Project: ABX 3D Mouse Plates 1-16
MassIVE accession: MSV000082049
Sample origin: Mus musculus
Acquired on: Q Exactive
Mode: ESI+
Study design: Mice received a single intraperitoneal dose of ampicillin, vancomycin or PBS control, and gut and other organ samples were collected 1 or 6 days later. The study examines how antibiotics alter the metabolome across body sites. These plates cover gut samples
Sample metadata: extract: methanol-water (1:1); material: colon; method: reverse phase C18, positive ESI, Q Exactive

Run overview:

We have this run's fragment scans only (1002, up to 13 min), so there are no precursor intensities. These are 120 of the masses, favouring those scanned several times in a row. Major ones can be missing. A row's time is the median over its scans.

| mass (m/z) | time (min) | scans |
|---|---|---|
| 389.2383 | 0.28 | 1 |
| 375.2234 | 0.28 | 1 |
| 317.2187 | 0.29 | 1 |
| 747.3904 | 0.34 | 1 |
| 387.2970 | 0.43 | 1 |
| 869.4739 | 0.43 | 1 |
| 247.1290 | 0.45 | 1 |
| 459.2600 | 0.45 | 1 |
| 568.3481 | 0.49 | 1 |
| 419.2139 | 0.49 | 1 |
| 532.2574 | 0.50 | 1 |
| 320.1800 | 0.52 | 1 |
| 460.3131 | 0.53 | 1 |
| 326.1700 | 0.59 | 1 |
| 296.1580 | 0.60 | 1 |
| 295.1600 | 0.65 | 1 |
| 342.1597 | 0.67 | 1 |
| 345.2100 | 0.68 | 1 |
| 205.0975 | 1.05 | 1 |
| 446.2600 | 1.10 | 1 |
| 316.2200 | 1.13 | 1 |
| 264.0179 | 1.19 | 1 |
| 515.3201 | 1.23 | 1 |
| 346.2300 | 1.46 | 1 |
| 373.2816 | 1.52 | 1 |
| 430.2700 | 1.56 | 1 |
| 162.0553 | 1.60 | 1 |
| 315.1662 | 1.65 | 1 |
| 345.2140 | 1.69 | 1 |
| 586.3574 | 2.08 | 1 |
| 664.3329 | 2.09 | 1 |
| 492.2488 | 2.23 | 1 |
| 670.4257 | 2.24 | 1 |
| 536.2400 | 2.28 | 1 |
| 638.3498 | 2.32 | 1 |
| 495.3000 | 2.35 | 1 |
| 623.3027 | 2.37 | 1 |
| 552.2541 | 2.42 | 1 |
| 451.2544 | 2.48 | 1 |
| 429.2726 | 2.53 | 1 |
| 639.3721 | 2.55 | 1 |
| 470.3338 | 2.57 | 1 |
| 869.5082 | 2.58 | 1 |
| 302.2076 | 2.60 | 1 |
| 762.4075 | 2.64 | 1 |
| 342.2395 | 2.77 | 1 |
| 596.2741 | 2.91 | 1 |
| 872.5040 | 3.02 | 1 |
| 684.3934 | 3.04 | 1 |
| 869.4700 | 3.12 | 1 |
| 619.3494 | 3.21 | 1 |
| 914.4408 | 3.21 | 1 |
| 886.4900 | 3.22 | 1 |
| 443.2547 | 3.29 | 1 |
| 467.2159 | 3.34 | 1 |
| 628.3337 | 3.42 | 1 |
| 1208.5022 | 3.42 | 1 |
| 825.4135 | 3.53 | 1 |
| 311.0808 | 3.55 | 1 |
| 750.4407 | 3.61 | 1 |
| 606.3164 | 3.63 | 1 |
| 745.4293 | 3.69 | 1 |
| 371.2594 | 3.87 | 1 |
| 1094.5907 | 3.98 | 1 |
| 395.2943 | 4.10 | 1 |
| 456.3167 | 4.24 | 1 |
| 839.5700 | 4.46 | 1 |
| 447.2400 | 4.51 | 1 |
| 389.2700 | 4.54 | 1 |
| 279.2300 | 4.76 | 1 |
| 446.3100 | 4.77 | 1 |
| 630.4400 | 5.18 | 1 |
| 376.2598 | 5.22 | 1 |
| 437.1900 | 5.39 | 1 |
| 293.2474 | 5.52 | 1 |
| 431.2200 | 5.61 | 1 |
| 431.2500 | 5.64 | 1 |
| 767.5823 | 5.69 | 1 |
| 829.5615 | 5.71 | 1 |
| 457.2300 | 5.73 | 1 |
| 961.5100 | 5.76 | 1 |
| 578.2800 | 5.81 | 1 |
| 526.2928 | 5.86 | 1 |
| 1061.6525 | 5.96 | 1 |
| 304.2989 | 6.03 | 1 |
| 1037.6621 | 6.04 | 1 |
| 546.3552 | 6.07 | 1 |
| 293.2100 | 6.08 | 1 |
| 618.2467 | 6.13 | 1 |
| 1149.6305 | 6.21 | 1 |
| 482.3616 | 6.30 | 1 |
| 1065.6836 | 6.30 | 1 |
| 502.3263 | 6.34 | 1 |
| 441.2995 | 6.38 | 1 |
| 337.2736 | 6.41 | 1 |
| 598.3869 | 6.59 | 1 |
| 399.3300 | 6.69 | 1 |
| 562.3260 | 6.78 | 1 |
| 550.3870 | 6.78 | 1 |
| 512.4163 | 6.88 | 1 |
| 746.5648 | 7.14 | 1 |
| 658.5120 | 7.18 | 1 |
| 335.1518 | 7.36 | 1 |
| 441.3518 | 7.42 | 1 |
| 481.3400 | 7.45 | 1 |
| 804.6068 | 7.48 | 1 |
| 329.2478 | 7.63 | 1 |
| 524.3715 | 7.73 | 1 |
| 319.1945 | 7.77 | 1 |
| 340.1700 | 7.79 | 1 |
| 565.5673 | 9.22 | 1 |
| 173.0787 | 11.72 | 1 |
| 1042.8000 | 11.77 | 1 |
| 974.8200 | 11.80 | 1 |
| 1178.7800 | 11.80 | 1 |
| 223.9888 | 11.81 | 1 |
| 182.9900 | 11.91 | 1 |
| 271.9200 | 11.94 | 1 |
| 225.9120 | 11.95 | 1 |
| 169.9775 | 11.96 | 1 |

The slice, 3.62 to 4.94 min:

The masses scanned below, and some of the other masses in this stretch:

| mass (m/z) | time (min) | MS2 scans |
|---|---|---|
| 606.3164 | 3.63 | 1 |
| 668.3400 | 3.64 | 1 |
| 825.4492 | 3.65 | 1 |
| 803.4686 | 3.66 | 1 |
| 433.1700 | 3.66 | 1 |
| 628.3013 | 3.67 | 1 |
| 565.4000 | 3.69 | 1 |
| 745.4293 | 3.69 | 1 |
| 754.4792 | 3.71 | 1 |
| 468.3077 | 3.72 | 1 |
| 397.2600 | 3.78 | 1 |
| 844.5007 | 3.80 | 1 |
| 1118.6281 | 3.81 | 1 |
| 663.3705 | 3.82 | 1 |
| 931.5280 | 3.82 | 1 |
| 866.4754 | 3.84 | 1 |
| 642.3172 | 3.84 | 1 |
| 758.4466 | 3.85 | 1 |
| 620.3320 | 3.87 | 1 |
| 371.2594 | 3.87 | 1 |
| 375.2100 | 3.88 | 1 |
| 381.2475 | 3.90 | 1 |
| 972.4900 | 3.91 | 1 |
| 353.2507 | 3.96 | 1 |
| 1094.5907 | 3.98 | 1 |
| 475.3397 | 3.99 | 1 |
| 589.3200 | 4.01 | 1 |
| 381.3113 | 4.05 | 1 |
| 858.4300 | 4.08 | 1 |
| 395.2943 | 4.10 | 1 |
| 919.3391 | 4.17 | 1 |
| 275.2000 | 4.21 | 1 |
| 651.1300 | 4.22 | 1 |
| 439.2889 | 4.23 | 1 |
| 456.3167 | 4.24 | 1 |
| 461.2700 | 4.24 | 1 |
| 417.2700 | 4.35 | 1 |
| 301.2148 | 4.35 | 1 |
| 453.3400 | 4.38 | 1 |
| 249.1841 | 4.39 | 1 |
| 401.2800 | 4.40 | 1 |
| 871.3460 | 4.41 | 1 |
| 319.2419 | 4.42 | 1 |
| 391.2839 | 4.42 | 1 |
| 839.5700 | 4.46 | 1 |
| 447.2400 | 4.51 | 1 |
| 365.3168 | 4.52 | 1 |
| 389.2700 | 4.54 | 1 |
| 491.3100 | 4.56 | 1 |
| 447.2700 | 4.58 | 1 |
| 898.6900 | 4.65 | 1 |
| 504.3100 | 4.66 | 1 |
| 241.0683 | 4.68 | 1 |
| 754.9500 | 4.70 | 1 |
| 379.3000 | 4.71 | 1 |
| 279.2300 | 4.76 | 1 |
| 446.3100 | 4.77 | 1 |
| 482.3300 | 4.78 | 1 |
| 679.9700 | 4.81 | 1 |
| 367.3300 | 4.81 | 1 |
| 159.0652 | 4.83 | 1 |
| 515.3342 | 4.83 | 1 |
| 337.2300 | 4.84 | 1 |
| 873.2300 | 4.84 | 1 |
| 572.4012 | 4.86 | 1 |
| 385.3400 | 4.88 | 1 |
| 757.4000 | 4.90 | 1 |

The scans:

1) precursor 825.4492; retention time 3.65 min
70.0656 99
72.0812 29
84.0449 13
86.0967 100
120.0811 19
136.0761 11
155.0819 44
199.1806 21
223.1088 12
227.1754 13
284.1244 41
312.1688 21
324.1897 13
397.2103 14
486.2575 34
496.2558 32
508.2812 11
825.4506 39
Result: Ion formula probably C41H61N8O10+. This scan alone may not settle the call. Estimated probability 0.72.
Peaks: 825.4506: C41H61N8O10+ (precursor); 508.2812: C29H38N3O5+; 486.2575: C21H36N5O8+; 284.1244: C12H18N3O5+; 227.1754: C12H23N2O2+; 223.1088: C11H15N2O3+; 199.1806: C11H23N2O+; 155.0819: C7H11N2O2+; 136.0761: C8H10NO+; 120.0811: C8H10N+; 86.0967: C5H12N+; 84.0449: C4H6NO+; 72.0812: C4H10N+; 70.0656: C4H8N+

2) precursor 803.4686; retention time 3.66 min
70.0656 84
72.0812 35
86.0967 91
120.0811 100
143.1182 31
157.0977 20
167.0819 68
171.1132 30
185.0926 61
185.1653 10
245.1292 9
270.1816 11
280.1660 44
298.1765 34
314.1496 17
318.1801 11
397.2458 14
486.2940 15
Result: Ion formula probably C39H63N8O10+. Estimated probability 0.59.
Peaks: 486.2940: C22H40N5O7+; 314.1496: C17H20N3O3+; 298.1765: C14H24N3O4+; 280.1660: C14H22N3O3+; 270.1816: C13H24N3O3+; 245.1292: C14H17N2O2+; 185.1653: C10H21N2O+; 185.0926: C8H13N2O3+; 171.1132: C8H15N2O2+; 167.0819: C8H11N2O2+; 157.0977: C7H13N2O2+; 143.1182: C7H15N2O+; 120.0811: C8H10N+; 86.0967: C5H12N+; 72.0812: C4H10N+; 70.0656: C4H8N+

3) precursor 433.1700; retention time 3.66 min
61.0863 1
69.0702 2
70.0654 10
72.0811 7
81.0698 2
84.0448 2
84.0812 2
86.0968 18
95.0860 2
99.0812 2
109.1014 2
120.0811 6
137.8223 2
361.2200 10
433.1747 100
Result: By mass alone: 120.0811 C8H10N+, 109.1014 C8H13+, 99.0812 C6H11O+, 95.0860 C7H11+, 86.0968 C5H12N+, 84.0812 C5H10N+, 84.0448 C4H6NO+, 81.0698 C6H9+, 72.0811 C4H10N+, 70.0654 C4H8N+, 69.0702 C5H9+.

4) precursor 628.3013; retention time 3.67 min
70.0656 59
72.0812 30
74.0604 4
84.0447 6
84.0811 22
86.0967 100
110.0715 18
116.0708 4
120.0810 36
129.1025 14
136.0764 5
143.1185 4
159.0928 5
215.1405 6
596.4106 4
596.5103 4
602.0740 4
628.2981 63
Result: By mass alone: 136.0764 C8H10NO+, 120.0810 C8H10N+, 110.0715 C5H8N3+, 86.0967 C5H12N+, 84.0811 C5H10N+, 84.0447 C4H6NO+, 72.0812 C4H10N+, 70.0656 C4H8N+.

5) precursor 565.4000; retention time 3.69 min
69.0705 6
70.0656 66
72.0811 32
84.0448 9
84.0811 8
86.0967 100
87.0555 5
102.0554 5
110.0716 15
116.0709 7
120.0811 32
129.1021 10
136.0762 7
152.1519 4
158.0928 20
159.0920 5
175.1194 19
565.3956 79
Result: By mass alone: 158.0928 C6H12N3O2+, 136.0762 C8H10NO+, 120.0811 C8H10N+, 116.0709 C5H10NO2+, 110.0716 C5H8N3+, 86.0967 C5H12N+, 84.0811 C5H10N+, 84.0448 C4H6NO+, 72.0811 C4H10N+, 70.0656 C4H8N+, 69.0705 C5H9+.

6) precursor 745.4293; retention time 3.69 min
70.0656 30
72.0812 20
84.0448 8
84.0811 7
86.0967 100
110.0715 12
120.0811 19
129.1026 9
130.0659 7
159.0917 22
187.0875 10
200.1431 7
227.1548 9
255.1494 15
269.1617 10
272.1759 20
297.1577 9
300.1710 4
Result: Ion formula probably C36H57N8O9+. Estimated probability 0.53.
Peaks: 300.1710: C17H22N3O2+; 272.1759: C16H22N3O+; 269.1617: C12H21N4O3+; 255.1494: C16H19N2O+; 227.1548: C15H19N2+; 200.1431: C14H18N+; 187.0875: C11H11N2O+; 159.0917: C10H11N2+; 130.0659: C9H8N+; 120.0811: C8H10N+; 110.0715: C5H8N3+; 86.0967: C5H12N+; 84.0811: C5H10N+; 84.0448: C4H6NO+; 72.0812: C4H10N+; 70.0656: C4H8N+

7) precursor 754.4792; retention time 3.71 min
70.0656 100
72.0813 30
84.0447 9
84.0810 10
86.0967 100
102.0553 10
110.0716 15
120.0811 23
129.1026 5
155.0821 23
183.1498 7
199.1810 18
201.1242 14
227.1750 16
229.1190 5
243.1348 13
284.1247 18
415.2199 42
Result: By mass alone: 155.0821 C7H11N2O2+, 120.0811 C8H10N+, 110.0716 C5H8N3+, 102.0553 C4H8NO2+, 86.0967 C5H12N+, 84.0810 C5H10N+, 84.0447 C4H6NO+, 72.0813 C4H10N+, 70.0656 C4H8N+.

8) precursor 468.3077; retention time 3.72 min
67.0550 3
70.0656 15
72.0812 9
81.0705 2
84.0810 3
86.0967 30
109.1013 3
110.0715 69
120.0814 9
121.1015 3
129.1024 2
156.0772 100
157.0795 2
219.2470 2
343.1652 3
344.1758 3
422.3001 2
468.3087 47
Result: Ion formula probably C24H42N3O6+. This scan alone may not settle the call. Estimated probability 0.75.
Peaks: 468.3087: C24H42N3O6+ (precursor); 156.0772: C6H10N3O2+; 120.0814: C8H10N+; 110.0715: C5H8N3+; 86.0967: C5H12N+; 72.0812: C4H10N+; 70.0656: C4H8N+

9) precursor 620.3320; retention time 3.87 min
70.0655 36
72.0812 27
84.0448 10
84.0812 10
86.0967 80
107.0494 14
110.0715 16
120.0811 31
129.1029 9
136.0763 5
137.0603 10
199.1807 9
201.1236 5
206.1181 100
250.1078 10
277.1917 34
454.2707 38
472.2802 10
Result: Ion formula probably C35H46N3O7+. This scan alone may not settle the call. Estimated probability 0.69.
Peaks: 472.2802: C26H38N3O5+; 454.2707: C26H36N3O4+; 277.1917: C16H25N2O2+; 250.1078: C13H16NO4+; 206.1181: C12H16NO2+; 201.1236: C9H17N2O3+; 199.1807: C11H23N2O+; 137.0603: C8H9O2+; 136.0763: C8H10NO+; 120.0811: C8H10N+; 110.0715: C5H8N3+; 107.0494: C7H7O+; 86.0967: C5H12N+; 84.0812: C5H10N+; 84.0448: C4H6NO+; 72.0812: C4H10N+; 70.0655: C4H8N+

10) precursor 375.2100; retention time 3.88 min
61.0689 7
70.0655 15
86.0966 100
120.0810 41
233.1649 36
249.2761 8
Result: Candidate ion formulas, none certain: C21H31N2O2S+, score 0.63. Top candidate: [M+H]+ of C21H30N2O2S. Under C21H31N2O2S+: fragments: 233.1649 C14H21N2O+, 120.0810 C8H10N+, 86.0966 C5H12N+, 70.0655 C4H8N+.

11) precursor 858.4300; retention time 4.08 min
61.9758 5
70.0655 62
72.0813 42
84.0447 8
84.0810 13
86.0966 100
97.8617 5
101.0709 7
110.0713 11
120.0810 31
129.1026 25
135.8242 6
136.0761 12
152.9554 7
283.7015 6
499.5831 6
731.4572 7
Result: By mass alone: 136.0761 C8H10NO+, 120.0810 C8H10N+, 110.0713 C5H8N3+, 101.0709 C4H9N2O+, 86.0966 C5H12N+, 84.0810 C5H10N+, 84.0447 C4H6NO+, 72.0813 C4H10N+, 70.0655 C4H8N+.

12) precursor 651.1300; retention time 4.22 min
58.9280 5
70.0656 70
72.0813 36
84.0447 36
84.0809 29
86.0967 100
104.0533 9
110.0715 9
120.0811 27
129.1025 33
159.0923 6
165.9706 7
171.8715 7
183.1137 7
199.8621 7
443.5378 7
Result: By mass alone: 159.0923 C10H11N2+, 120.0811 C8H10N+, 110.0715 C5H8N3+, 86.0967 C5H12N+, 84.0809 C5H10N+, 84.0447 C4H6NO+, 72.0813 C4H10N+, 70.0656 C4H8N+.

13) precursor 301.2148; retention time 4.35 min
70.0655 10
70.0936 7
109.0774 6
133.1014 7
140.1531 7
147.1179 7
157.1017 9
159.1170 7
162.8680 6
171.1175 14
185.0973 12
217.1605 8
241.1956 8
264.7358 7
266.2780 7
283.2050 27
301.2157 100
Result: Mass differences fit H2O to 283.2050. By mass alone: 159.1170 C12H15+, 157.1017 C12H13+, 133.1014 C10H13+, 70.0655 C4H8N+.

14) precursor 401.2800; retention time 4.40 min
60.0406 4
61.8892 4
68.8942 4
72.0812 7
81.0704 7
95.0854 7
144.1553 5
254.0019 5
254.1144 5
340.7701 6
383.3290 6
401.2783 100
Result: Ion C24H37N2O3+, likely [M+H]+ of C24H36N2O3; structure open.

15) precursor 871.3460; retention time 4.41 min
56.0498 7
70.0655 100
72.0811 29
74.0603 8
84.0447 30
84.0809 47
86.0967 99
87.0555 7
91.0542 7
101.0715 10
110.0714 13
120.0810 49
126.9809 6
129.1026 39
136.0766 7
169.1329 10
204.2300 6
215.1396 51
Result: By mass alone: 136.0766 C8H10NO+, 120.0810 C8H10N+, 110.0714 C5H8N3+, 101.0715 C4H9N2O+, 91.0542 C7H7+, 87.0555 C3H7N2O+, 86.0967 C5H12N+, 84.0809 C5H10N+, 84.0447 C4H6NO+, 74.0603 C3H8NO+, 72.0811 C4H10N+, 70.0655 C4H8N+, 56.0498 C3H6N+.

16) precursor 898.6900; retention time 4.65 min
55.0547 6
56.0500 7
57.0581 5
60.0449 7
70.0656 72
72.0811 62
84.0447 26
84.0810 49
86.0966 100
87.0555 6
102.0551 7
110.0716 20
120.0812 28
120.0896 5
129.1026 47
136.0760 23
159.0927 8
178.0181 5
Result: By mass alone: 136.0760 C8H10NO+, 120.0812 C8H10N+, 110.0716 C5H8N3+, 102.0551 C4H8NO2+, 87.0555 C3H7N2O+, 86.0966 C5H12N+, 84.0810 C5H10N+, 84.0447 C4H6NO+, 72.0811 C4H10N+, 70.0656 C4H8N+, 60.0449 C2H6NO+, 56.0500 C3H6N+, 55.0547 C4H7+.

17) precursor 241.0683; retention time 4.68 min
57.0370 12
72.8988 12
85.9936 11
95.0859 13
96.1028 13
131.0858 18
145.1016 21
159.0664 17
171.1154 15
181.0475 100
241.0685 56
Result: Tentatively triacetin, CC(=O)OCC(COC(C)=O)OC(C)=O (C9H14O6, [M+Na]+). This scan alone may not settle the call. Estimated probability 0.55.
Peaks: 241.0685: C9H14NaO6+ (precursor); 181.0475: C7H10NaO4+ (loss of C2H4O2); 159.0664: C7H11O4+ (loss of C2H3NaO2); 95.0859: C7H11+
Structure candidates for C9H14O6 [M+Na]+, most likely first: triacetin, CC(=O)OCC(COC(C)=O)OC(C)=O, p=0.55; dimethyl 3-acetyloxypentanedioate, COC(=O)CC(CC(=O)OC)OC(C)=O, p=0.05; something else, p=0.40

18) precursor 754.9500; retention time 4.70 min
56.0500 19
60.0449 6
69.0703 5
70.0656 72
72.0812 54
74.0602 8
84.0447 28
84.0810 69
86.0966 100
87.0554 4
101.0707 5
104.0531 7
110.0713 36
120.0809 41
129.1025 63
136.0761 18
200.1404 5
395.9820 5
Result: By mass alone: 136.0761 C8H10NO+, 120.0809 C8H10N+, 110.0713 C5H8N3+, 86.0966 C5H12N+, 84.0810 C5H10N+, 84.0447 C4H6NO+, 74.0602 C3H8NO+, 72.0812 C4H10N+, 70.0656 C4H8N+, 60.0449 C2H6NO+, 56.0500 C3H6N+.

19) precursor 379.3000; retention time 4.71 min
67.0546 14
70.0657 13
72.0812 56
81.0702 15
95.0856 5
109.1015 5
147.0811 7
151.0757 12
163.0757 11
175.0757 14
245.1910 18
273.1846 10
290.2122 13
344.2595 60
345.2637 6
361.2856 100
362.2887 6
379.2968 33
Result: By mass alone: 95.0856 C7H11+, 81.0702 C6H9+, 72.0812 C4H10N+, 70.0657 C4H8N+, 67.0546 C5H7+.

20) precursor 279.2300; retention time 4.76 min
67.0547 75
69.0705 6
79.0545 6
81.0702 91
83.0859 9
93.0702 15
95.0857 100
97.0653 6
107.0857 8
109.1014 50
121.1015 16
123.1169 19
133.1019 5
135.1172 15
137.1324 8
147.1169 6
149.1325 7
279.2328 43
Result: By mass alone: 149.1325 C11H17+, 147.1169 C11H15+, 137.1324 C10H17+, 123.1169 C9H15+, 83.0859 C6H11+, 79.0545 C6H7+, 69.0705 C5H9+, 67.0547 C5H7+. Candidate ion formulas, none certain: C16H32NaO2+, score 0.10.

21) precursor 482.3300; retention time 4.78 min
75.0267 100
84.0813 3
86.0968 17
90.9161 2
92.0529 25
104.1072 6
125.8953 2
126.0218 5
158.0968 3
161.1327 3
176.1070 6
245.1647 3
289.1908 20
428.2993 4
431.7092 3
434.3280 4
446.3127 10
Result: Tentatively CSCCNC(=O)CCC(C)C1CCC2C3C(O)C(O)C4CC(O)CCC4(C)C3CCC12C (C27H47NO4S, [M+H]+). Estimated probability 0.67.
Peaks: 428.2993: C27H42NOS+ (loss of 3 H2O); 176.1070: C11H14NO+; 126.0218: C2H8NO3S+; 104.1072: C5H14NO+; 92.0529: C3H10NS+; 86.0968: C5H12N+; 75.0267: C3H7S+
Structure candidates for C27H47NO4S [M+H]+, most likely first: CSCCNC(=O)CCC(C)C1CCC2C3C(O)C(O)C4CC(O)CCC4(C)C3CCC12C, p=0.67; CSCCNC(=O)CCC(C)C1CCC2C3C(O)CC4CC(O)CCC4(C)C3CC(O)C12C, p=0.06; something else, p=0.27

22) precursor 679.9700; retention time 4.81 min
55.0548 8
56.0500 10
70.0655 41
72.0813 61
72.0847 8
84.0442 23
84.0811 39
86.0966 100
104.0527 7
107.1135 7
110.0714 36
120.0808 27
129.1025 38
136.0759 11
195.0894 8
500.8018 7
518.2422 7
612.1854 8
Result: By mass alone: 136.0759 C8H10NO+, 120.0808 C8H10N+, 110.0714 C5H8N3+, 86.0966 C5H12N+, 84.0811 C5H10N+, 84.0442 C4H6NO+, 72.0813 C4H10N+, 70.0655 C4H8N+, 56.0500 C3H6N+, 55.0548 C4H7+.

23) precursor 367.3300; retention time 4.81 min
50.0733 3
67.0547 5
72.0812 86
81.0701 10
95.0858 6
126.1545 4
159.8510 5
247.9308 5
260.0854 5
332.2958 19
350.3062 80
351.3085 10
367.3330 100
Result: A weak lead: FA 18:2;O amide of putrescine, C22H42N2O2, [M+H]+. Estimated probability 0.69.
Peaks: 367.3330: C22H43N2O2+ (precursor); 350.3062: C22H40NO2+ (loss of NH3); 332.2958: C22H38NO+ (loss of H2O + NH3); 95.0858: C7H11+; 81.0701: C6H9+; 72.0812: C4H10N+; 67.0547: C5H7+

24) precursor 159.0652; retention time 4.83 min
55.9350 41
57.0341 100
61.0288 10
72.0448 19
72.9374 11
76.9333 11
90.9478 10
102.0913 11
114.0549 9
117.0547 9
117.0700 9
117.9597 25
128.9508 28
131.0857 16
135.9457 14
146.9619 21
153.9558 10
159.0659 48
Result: Ion C7H11O4+, likely [M+H]+ of C7H10O4; structure open.

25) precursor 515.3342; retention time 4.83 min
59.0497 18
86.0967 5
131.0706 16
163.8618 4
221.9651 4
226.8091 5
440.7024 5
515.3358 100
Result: By mass alone: 131.0706 C6H11O3+, 86.0967 C5H12N+, 59.0497 C3H7O+.

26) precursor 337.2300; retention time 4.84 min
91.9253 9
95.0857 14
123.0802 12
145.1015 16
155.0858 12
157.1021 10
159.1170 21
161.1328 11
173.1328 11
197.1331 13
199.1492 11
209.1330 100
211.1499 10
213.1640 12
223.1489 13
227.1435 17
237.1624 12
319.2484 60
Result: By mass alone: 173.1328 C13H17+, 161.1328 C12H17+, 159.1170 C12H15+, 157.1021 C12H13+, 145.1015 C11H13+, 95.0857 C7H11+.

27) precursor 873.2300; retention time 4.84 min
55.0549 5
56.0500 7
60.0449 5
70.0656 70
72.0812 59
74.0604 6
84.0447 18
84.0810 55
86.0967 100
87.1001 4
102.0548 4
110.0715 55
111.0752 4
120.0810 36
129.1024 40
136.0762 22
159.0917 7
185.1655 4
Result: By mass alone: 159.0917 C10H11N2+, 136.0762 C8H10NO+, 120.0810 C8H10N+, 110.0715 C5H8N3+, 86.0967 C5H12N+, 84.0810 C5H10N+, 84.0447 C4H6NO+, 74.0604 C3H8NO+, 72.0812 C4H10N+, 70.0656 C4H8N+, 56.0500 C3H6N+.

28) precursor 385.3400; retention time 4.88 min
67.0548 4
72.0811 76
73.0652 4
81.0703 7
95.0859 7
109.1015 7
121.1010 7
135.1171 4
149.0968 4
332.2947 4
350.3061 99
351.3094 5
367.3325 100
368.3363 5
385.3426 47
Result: By mass alone: 121.1010 C9H13+, 109.1015 C8H13+, 95.0859 C7H11+, 81.0703 C6H9+, 72.0811 C4H10N+.

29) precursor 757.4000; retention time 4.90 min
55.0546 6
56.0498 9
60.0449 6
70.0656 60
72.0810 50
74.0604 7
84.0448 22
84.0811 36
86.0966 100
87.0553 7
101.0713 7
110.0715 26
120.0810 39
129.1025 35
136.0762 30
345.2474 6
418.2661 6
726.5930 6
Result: By mass alone: 136.0762 C8H10NO+, 120.0810 C8H10N+, 110.0715 C5H8N3+, 101.0713 C4H9N2O+, 87.0553 C3H7N2O+, 86.0966 C5H12N+, 84.0811 C5H10N+, 84.0448 C4H6NO+, 74.0604 C3H8NO+, 72.0810 C4H10N+, 70.0656 C4H8N+, 60.0449 C2H6NO+, 56.0498 C3H6N+, 55.0546 C4H7+.

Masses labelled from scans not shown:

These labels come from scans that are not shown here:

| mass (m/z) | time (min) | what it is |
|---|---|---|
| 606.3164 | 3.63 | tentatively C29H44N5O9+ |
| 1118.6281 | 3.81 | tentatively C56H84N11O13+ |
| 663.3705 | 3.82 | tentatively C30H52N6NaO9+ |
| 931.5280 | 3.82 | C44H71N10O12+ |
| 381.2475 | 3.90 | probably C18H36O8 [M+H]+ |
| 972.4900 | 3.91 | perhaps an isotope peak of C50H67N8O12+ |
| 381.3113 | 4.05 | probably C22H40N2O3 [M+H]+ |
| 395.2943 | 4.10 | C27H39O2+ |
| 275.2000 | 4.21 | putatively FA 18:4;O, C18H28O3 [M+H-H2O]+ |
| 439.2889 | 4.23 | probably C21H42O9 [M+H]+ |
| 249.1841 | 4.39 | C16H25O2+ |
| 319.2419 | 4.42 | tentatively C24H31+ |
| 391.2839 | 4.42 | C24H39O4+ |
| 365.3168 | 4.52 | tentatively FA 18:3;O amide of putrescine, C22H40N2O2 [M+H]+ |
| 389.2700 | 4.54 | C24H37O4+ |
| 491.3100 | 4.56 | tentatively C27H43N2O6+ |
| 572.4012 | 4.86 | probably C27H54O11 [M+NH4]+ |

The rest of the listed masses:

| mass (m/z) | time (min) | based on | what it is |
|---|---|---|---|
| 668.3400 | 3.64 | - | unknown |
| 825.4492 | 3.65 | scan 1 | tentatively C41H61N8O10+ |
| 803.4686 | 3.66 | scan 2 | tentatively C39H63N8O10+ |
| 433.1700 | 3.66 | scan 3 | unknown |
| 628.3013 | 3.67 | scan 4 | unknown |
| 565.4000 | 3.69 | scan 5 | unknown |
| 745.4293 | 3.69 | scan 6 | tentatively C36H57N8O9+ |
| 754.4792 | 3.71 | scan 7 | unknown |
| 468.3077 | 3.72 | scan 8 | tentatively C24H42N3O6+ |
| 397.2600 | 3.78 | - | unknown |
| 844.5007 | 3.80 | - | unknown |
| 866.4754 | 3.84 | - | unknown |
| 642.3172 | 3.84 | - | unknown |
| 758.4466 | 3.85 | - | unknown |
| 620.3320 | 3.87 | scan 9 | tentatively C35H46N3O7+ |
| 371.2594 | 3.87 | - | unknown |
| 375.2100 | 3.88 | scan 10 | unknown |
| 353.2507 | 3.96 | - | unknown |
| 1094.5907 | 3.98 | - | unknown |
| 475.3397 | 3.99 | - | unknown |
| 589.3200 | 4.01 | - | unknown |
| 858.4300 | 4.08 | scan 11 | unknown |
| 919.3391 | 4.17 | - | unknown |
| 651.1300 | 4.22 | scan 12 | unknown |
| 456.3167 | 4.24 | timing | probably [M+NH4]+ of the molecule that gives 439.2889 (C21H42O9) |
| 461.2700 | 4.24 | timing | probably [M+Na]+ of the molecule that gives 439.2889 (C21H42O9) |
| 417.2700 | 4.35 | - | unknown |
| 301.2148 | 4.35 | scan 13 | unknown |
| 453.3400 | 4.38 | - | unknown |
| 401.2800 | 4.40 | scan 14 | probably C24H36N2O3 [M+H]+ |
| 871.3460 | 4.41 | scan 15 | unknown |
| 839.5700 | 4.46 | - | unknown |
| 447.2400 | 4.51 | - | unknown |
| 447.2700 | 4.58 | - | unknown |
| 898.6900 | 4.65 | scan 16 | unknown |
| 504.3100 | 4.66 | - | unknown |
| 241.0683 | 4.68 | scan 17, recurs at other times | tentatively triacetin, C9H14O6 [M+Na]+ (perhaps background, or a peak's tail) |
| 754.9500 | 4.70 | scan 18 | unknown |
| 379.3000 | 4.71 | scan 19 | unknown |
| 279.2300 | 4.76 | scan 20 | unknown |
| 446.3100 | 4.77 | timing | probably [M+H-2H2O]+ of the molecule that gives 482.3300 (C27H47NO4S) |
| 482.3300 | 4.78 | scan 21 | tentatively CSCCNC(=O)CCC(C)C1CCC2C3C(O)C(O)C4CC(O)CCC4(C)C3CCC12C, C27H47NO4S [M+H]+ |
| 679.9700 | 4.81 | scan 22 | unknown |
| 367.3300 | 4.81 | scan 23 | tentatively FA 18:2;O amide of putrescine, C22H42N2O2 [M+H]+ |
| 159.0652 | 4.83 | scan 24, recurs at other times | probably C7H10O4 [M+H]+ (perhaps background, or a peak's tail) |
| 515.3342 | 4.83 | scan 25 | unknown |
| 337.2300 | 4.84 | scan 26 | unknown |
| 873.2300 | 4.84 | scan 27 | unknown |
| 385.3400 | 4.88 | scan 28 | unknown |
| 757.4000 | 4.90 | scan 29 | unknown |

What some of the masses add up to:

- At 4.23 min, 3 masses probably come from one molecule, C21H42O9: 439.2889 [M+H]+, 461.2700 [M+Na]+ and 456.3167 [M+NH4]+.
- At 4.78 min, 2 masses probably come from one molecule, tentatively CSCCNC(=O)CCC(C)C1CCC2C3C(O)C(O)C4CC(O)CCC4(C)C3CCC12C (C27H47NO4S): 482.3300 [M+H]+ and 446.3100 [M+H-2H2O]+.